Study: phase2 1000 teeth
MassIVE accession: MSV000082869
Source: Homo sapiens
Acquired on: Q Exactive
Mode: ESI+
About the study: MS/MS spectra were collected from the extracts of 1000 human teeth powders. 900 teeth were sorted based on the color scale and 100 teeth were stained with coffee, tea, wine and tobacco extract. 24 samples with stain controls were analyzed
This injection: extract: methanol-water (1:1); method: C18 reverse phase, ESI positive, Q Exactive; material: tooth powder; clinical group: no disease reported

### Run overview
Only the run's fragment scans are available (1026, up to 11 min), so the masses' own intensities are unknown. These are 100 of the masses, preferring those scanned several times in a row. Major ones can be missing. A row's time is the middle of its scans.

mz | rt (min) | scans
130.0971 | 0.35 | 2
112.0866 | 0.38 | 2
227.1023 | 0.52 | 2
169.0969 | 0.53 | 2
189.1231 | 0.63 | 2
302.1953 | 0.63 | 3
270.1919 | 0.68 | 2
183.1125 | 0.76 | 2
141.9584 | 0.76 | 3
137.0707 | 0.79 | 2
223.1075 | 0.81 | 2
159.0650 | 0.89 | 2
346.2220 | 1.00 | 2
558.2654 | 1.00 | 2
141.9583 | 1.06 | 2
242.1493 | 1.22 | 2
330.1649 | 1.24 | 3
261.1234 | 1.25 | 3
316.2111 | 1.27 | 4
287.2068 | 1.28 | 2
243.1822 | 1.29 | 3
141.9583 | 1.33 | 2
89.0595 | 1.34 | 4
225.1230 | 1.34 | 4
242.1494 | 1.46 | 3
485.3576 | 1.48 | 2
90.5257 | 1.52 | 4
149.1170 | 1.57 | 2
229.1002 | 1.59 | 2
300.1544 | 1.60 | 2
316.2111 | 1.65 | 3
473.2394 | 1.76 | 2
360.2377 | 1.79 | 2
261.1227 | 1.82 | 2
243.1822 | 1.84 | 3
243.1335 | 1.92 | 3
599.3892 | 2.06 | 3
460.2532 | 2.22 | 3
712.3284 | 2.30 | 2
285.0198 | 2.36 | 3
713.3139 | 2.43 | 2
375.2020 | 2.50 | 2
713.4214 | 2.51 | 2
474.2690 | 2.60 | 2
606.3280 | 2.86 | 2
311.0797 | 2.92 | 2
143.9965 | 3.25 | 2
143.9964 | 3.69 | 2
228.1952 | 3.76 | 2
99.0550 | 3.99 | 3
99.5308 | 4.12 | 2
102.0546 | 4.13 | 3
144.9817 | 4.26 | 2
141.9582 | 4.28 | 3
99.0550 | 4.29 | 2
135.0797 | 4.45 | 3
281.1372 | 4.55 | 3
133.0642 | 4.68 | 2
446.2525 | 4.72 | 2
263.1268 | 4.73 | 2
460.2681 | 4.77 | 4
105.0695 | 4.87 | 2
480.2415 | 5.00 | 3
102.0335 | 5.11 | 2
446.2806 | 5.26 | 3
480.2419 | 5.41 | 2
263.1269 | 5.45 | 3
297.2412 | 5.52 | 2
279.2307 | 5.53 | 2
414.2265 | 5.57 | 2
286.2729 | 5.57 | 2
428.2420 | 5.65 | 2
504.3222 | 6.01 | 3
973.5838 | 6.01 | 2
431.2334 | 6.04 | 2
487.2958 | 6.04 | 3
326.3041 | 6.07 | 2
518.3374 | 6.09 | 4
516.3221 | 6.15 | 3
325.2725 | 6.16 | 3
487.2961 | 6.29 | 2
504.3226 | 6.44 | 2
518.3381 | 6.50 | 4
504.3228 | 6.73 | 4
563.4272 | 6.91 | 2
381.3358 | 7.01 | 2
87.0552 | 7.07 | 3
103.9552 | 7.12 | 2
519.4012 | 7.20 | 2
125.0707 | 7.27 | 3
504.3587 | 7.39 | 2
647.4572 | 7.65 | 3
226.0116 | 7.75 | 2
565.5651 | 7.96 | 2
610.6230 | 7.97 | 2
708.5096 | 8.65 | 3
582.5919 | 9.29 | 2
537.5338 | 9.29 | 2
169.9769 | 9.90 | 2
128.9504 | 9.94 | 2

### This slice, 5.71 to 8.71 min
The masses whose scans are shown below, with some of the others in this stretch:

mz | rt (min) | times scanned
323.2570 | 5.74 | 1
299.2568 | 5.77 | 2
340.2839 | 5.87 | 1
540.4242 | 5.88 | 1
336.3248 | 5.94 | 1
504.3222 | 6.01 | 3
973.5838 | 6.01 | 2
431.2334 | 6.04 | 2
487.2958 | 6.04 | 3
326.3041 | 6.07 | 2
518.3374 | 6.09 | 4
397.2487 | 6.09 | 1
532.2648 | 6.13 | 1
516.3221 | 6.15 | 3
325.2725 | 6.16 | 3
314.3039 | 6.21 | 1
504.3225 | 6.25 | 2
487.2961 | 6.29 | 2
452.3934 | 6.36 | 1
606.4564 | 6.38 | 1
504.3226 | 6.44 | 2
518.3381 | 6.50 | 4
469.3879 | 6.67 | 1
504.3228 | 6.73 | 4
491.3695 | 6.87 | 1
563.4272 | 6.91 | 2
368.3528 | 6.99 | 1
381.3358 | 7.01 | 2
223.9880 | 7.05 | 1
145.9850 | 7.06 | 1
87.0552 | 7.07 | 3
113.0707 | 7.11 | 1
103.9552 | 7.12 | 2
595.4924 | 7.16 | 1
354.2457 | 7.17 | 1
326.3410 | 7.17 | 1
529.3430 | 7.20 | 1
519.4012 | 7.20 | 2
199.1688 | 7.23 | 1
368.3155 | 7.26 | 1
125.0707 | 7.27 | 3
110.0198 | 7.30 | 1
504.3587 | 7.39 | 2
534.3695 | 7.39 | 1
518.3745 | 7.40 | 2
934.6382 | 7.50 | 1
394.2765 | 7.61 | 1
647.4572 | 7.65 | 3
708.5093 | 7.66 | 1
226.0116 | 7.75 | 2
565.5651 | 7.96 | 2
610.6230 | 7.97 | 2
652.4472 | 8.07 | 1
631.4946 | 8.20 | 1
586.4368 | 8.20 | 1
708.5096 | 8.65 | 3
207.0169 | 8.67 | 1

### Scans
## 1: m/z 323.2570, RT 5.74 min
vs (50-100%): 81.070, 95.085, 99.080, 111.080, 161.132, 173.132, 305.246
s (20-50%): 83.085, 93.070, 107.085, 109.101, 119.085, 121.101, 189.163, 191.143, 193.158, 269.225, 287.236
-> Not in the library, but it fragments like FA 18:2;O offset by +26.0157 = +C2H2. Ion C20H35O3+, neutral C20H34O3. Probably C2H2 more (two carbons and a double bond); the site is not known. The link is tentative.
Peak formulas, by exact mass: 81.070 C6H9+ | 83.085 C6H11+ | 93.070 C7H9+ | 95.085 C7H11+ | 99.080 C6H11O+ | 107.085 C8H11+ | 109.101 C8H13+ | 111.080 C7H11O+ | 119.085 C9H11+ | 121.101 C9H13+ | 161.132 C12H17+ loss of C8H18O3 | 173.132 C13H17+ | 189.163 C14H21+ loss of C6H14O3 | 191.143 C13H19O+ loss of C7H16O2 | 193.158 C13H21O+ loss of C7H14O2 | 269.225 C20H29+ loss of 3 H2O | 287.236 C20H31O+ loss of 2 H2O | 305.246 C20H33O2+ loss of H2O

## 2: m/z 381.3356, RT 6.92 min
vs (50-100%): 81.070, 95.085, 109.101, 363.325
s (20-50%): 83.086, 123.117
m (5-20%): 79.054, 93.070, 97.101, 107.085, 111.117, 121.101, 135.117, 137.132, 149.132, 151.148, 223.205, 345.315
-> A weak lead: FA 24:1;O2, C24H46O4, [M+H-H2O]+.
Peak formulas, by exact mass: 79.054 C6H7+ | 81.070 C6H9+ | 83.086 C6H11+ | 93.070 C7H9+ | 95.085 C7H11+ | 97.101 C7H13+ | 107.085 C8H11+ | 109.101 C8H13+ | 111.117 C8H15+ | 121.101 C9H13+ | 123.117 C9H15+ | 135.117 C10H15+ | 137.132 C10H17+ | 149.132 C11H17+ | 151.148 C11H19+ | 223.205 C15H27O+ loss of C9H18O2 | 345.315 C24H41O+ loss of 2 H2O | 363.325 C24H43O2+ loss of H2O

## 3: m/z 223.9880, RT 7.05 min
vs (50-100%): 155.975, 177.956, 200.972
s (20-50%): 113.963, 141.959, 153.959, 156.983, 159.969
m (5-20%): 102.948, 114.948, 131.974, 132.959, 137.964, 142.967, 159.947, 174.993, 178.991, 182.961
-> Reads as inorganic or metal-containing ion.

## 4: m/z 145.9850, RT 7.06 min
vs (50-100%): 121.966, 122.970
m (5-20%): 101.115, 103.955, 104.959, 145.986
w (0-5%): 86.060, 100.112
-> Reads as inorganic or metal-containing ion.

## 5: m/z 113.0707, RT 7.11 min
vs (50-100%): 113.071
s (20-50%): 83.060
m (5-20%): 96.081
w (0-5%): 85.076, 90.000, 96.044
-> Ion C5H9N2O+, likely [M+H]+ of C5H8N2O; structure open.
Peak formulas, by exact mass: 83.060 C4H7N2+ loss of CH2O | 85.076 C4H9N2+ loss of CO | 96.044 C5H6NO+ loss of NH3 | 113.071 precursor
Possible structures for C5H8N2O [M+H]+ (probability): (1-methylpyrazol-4-yl)methanol, Cn1cc(CO)cn1: 0.04 | 2H-pyrimidin-1-ylmethanol, OCN1C=CC=NC1: 0.04 | (2-methylpyrazol-3-yl)methanol, Cn1nccc1CO: 0.04 | (4-methylpyrazol-1-yl)methanol, Cc1cnn(CO)c1: 0.04 | other: 0.84

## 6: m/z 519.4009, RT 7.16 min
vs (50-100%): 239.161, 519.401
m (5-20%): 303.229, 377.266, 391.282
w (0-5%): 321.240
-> Ion formula probably C30H56NaO5+. Another ion of the same compound would help confirm this.
Peak formulas, by exact mass: 239.161 C12H24NaO3+ | 303.229 C18H32NaO2+ | 377.266 C21H38NaO4+ loss of C9H18O | 391.282 C22H40NaO4+ loss of C8H16O | 519.401 precursor

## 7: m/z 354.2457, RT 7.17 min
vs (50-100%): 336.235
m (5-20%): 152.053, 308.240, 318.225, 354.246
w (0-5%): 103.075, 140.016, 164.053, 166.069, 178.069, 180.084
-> Ion formula probably C20H36NO2S+.
Peak formulas, by exact mass: 152.053 C8H10NS+ | 166.069 C9H12NS+ loss of C11H24O2 | 178.069 C10H12NS+ | 308.240 C19H34NS+ loss of CH2O2 | 318.225 C20H32NS+ loss of 2 H2O | 336.235 C20H34NOS+ loss of H2O | 354.246 precursor

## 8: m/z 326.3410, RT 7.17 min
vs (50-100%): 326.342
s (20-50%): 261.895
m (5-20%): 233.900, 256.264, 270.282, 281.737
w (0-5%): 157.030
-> Ion formula C21H44NO+; adduct and structure open. A better scan would help confirm this.

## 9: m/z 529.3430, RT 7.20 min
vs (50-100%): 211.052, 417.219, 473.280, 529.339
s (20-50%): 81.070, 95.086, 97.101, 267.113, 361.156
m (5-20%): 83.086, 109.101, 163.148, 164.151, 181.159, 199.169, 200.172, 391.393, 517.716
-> Precursor loses C4H8 to 473.280. Fragments with one fitting formula: 163.148 C12H19+, 109.101 C8H13+, 97.101 C7H13+, 95.086 C7H11+, 83.086 C6H11+, 81.070 C6H9+. Formula candidates: C32H50O4P+ 0.39.

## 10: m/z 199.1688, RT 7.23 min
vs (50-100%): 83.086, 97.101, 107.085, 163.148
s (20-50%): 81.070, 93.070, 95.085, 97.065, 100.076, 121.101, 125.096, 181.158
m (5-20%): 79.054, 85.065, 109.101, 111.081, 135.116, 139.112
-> Tentatively 5-Dodecanolide, CCCCCCCC1CCCC(=O)O1 (C12H22O2, [M+H]+). Class: Lactones.
Peak formulas, by exact mass: 79.054 C6H7+ | 81.070 C6H9+ loss of C6H14O2 | 83.086 C6H11+ loss of C6H12O2 | 85.065 C5H9O+ loss of C7H14O | 93.070 C7H9+ | 95.085 C7H11+ loss of C5H12O2 | 97.065 C6H9O+ loss of C6H14O | 97.101 C7H13+ loss of C5H10O2 | 107.085 C8H11+ | 109.101 C8H13+ loss of C4H10O2 | 111.081 C7H11O+ loss of C5H12O | 121.101 C9H13+ | 125.096 C8H13O+ loss of C4H10O | 135.116 C10H15+ | 139.112 C9H15O+ loss of C3H8O | 163.148 C12H19+ loss of 2 H2O | 181.158 C12H21O+ loss of H2O
Possible structures for C12H22O2 [M+H]+ (probability): 5-Dodecanolide, CCCCCCCC1CCCC(=O)O1: 0.57 | gamma-Dodecalactone, CCCCCCCCC1CCC(=O)O1: 0.05 | 7-Hexyloxepan-2-one, CCCCCCC1CCCCC(=O)O1: 0.05 | other: 0.33

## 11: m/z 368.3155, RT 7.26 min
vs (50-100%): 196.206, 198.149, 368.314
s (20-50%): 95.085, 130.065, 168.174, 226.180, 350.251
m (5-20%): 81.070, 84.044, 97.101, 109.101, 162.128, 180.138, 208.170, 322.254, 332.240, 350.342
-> Ion formula probably C22H42NO3+.
Peak formulas, by exact mass: 81.070 C6H9+ | 84.044 C4H6NO+ | 95.085 C7H11+ | 97.101 C7H13+ | 109.101 C8H13+ | 130.065 C9H8N+ | 162.128 C11H16N+ | 168.174 C11H22N+ | 180.138 C11H18NO+ loss of C11H24O2 | 196.206 C13H26N+ loss of C9H16O3 | 198.149 C11H20NO2+ loss of C11H22O | 208.170 C13H22NO+ loss of C9H20O2 | 226.180 C13H24NO2+ loss of C9H18O | 368.314 precursor

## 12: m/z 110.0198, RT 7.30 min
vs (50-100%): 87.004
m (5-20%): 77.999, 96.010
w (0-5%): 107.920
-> Reads as inorganic or metal-containing ion. A better scan would help confirm this.

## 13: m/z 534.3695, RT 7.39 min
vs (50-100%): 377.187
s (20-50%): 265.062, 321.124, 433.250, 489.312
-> Precursor loses C2H7N to 489.312. Formula candidates: C31H53NO4P+ 0.38.

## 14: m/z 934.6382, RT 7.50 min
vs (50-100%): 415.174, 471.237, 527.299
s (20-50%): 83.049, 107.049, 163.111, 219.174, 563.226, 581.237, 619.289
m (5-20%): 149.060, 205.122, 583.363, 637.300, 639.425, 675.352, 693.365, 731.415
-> Likely CC(C)(C)c1cc(CCC(=O)OCC(CO)(COC(=O)CCc2cc(C(C)(C)C)c(O)c(C(C)(C)C)c2)COC(=O)CCc2cc(C(C)(C)C)c(O)c(C(C)(C)C)c2)cc(C(C)(C)C)c1O (C56H84O10, [M+NH4]+).
Peak formulas, by exact mass: 83.049 C5H7O+ | 107.049 C7H7O+ hydroxybenzyl | 149.060 C9H9O2+ | 163.111 C11H15O+ | 205.122 C13H17O2+ | 219.174 C15H23O+ (*Cc1cc(C(C)(C)C)c(O)c(C(C)(C)C)c1) | 415.174 C23H27O7+ | 471.237 C27H35O7+ | 527.299 C31H43O7+ | 581.237 C32H37O10+ | 583.363 C35H51O7+ | 637.300 C36H45O10+ | 639.425 C39H59O7+ | 693.365 C40H53O10+
Possible structures for C56H84O10 [M+NH4]+ (probability): CC(C)(C)c1cc(CCC(=O)OCC(CO)(COC(=O)CCc2cc(C(C)(C)C)c(O)c(C(C)(C)C)c2)COC(=O)CCc2cc(C(C)(C)C)c(O)c(C(C)(C)C)c2)cc(C(C)(C)C)c1O: 0.75 | other: 0.25

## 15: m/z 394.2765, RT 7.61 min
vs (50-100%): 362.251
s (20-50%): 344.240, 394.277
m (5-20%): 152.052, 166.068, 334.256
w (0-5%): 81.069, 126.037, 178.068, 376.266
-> Ion formula probably C23H40NO2S+. A better scan would help confirm this.
Peak formulas, by exact mass: 152.052 C8H10NS+ | 166.068 C9H12NS+ | 334.256 C21H36NS+ loss of C2H4O2 | 344.240 C22H34NS+ | 362.251 C22H36NOS+ loss of CH4O | 394.277 precursor

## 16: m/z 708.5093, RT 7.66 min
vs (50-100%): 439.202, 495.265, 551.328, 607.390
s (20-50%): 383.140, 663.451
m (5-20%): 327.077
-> Precursor loses C2H7N to 663.451. Formula candidates: C44H71NO4P+ 0.11.

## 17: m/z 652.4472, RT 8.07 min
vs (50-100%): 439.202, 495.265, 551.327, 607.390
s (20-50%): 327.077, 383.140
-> Precursor loses C2H7N to 607.390. Formula candidates: C40H63NO4P+ 0.17.

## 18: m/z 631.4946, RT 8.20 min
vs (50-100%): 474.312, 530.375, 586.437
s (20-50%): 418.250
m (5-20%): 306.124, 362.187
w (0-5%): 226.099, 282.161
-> Precursor loses C2H7N to 586.437. Formula candidates: C40H68KN2O+ 0.09.

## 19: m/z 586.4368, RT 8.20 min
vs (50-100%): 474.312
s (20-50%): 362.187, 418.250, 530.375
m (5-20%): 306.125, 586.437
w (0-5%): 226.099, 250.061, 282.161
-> Ion C36H61NO3P+, likely [M+H]+ of C36H60NO3P; structure open.
Peak formulas, by exact mass: 306.125 C16H21NO3P+ | 362.187 C20H29NO3P+ | 418.250 C24H37NO3P+ loss of C12H24 | 474.312 C28H45NO3P+ loss of C8H16 | 530.375 C32H53NO3P+ loss of C4H8 | 586.437 precursor
Possible structures for C36H60NO3P [M+H]+ (probability): CCCCN(CCCC)P(=O)(Oc1ccc(C(C)(C)C)cc1C(C)(C)C)Oc1ccc(C(C)(C)C)cc1C(C)(C)C (in silico): 0.11 | CC(C)(C)c1cc(C(C)(C)C)c(OP(N)(=O)Oc2c(C(C)(C)C)cc(C(C)(C)C)cc2C(C)(C)C)c(C(C)(C)C)c1 (in silico): 0.03 | other: 0.86

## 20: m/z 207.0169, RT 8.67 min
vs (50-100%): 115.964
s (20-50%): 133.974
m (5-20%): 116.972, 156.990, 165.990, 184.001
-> Reads as inorganic or metal-containing ion. A better scan would help confirm this.

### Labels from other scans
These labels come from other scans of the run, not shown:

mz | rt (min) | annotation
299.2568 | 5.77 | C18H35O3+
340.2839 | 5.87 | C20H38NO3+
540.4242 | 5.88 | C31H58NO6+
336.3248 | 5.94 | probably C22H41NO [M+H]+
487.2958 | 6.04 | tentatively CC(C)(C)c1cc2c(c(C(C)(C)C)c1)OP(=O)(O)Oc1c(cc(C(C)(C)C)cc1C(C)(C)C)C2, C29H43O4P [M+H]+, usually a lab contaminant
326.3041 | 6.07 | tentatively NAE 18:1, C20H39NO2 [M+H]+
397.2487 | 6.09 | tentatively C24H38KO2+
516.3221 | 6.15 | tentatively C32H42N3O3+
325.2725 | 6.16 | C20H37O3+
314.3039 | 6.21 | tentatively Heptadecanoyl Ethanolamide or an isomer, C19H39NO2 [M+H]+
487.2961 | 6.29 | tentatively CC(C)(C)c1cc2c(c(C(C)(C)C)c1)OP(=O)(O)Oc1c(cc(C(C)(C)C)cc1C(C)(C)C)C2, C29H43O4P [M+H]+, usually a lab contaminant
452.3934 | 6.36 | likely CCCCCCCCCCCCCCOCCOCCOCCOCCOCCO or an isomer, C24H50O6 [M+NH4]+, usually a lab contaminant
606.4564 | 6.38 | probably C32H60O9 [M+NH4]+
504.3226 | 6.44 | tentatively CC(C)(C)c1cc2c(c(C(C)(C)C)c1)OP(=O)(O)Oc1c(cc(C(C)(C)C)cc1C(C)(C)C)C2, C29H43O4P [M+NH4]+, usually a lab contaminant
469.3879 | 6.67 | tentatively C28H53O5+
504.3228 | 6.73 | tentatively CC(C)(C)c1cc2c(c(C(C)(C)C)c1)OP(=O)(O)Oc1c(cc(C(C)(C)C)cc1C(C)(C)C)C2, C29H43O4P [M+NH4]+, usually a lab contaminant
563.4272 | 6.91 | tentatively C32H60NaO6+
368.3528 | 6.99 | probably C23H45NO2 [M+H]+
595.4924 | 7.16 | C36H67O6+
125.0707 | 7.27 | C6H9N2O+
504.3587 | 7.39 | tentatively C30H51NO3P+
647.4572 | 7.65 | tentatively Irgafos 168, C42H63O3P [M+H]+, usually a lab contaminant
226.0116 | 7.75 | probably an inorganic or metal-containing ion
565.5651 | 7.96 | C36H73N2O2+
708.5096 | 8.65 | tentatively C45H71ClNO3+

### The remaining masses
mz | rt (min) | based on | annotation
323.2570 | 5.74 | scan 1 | C20H35O3+
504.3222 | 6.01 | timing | probably [M+NH4]+ of the molecule that gives 487.2958 (C29H43O4P), usually a lab contaminant
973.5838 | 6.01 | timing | probably [2M+H]+ of the molecule that gives 487.2958 (C29H43O4P), usually a lab contaminant
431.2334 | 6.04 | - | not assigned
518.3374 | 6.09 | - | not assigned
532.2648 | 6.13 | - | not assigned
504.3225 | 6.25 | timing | probably [M+NH4]+ of the molecule that gives 487.2961 (C29H43O4P), usually a lab contaminant
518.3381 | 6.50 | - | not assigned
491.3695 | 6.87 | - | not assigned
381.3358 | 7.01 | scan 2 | tentatively FA 24:1;O2, C24H46O4 [M+H-H2O]+
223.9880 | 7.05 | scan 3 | probably an inorganic or metal-containing ion
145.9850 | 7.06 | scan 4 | probably an inorganic or metal-containing ion
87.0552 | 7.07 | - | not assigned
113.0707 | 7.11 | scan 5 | probably C5H8N2O [M+H]+
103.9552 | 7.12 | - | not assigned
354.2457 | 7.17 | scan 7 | tentatively C20H36NO2S+
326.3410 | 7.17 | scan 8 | probably C21H44NO+
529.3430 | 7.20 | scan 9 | not assigned
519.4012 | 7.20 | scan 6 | tentatively C30H56NaO5+
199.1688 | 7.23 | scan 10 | tentatively 5-Dodecanolide, C12H22O2 [M+H]+
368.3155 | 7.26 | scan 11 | tentatively C22H42NO3+
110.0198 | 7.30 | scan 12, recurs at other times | probably an inorganic or metal-containing ion (perhaps background, or a peak's tail)
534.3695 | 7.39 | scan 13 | not assigned
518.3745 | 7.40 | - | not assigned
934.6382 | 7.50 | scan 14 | likely CC(C)(C)c1cc(CCC(=O)OCC(CO)(COC(=O)CCc2cc(C(C)(C)C)c(O)c(C(C)(C)C)c2)COC(=O)CCc2cc(C(C)(C)C)c(O)c(C(C)(C)C)c2)cc(C(C)(C)C)c1O, C56H84O10 [M+NH4]+, usually a lab contaminant
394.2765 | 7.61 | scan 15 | tentatively C23H40NO2S+
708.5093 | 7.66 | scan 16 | not assigned
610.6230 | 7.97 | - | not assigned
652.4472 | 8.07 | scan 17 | not assigned
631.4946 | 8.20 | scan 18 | not assigned
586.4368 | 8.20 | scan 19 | probably C36H60NO3P [M+H]+
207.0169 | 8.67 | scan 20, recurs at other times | probably an inorganic or metal-containing ion (perhaps background, or a peak's tail)

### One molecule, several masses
- At 6.04 min, 3 masses probably come from one molecule, tentatively CC(C)(C)c1cc2c(c(C(C)(C)C)c1)OP(=O)(O)Oc1c(cc(C(C)(C)C)cc1C(C)(C)C)C2 (C29H43O4P), usually a lab contaminant: 487.2958 [M+H]+, 504.3222 [M+NH4]+ and 973.5838 [2M+H]+.
- At 6.29 min, 2 masses probably come from one molecule, tentatively CC(C)(C)c1cc2c(c(C(C)(C)C)c1)OP(=O)(O)Oc1c(cc(C(C)(C)C)cc1C(C)(C)C)C2 (C29H43O4P), usually a lab contaminant: 487.2961 [M+H]+ and 504.3225 [M+NH4]+.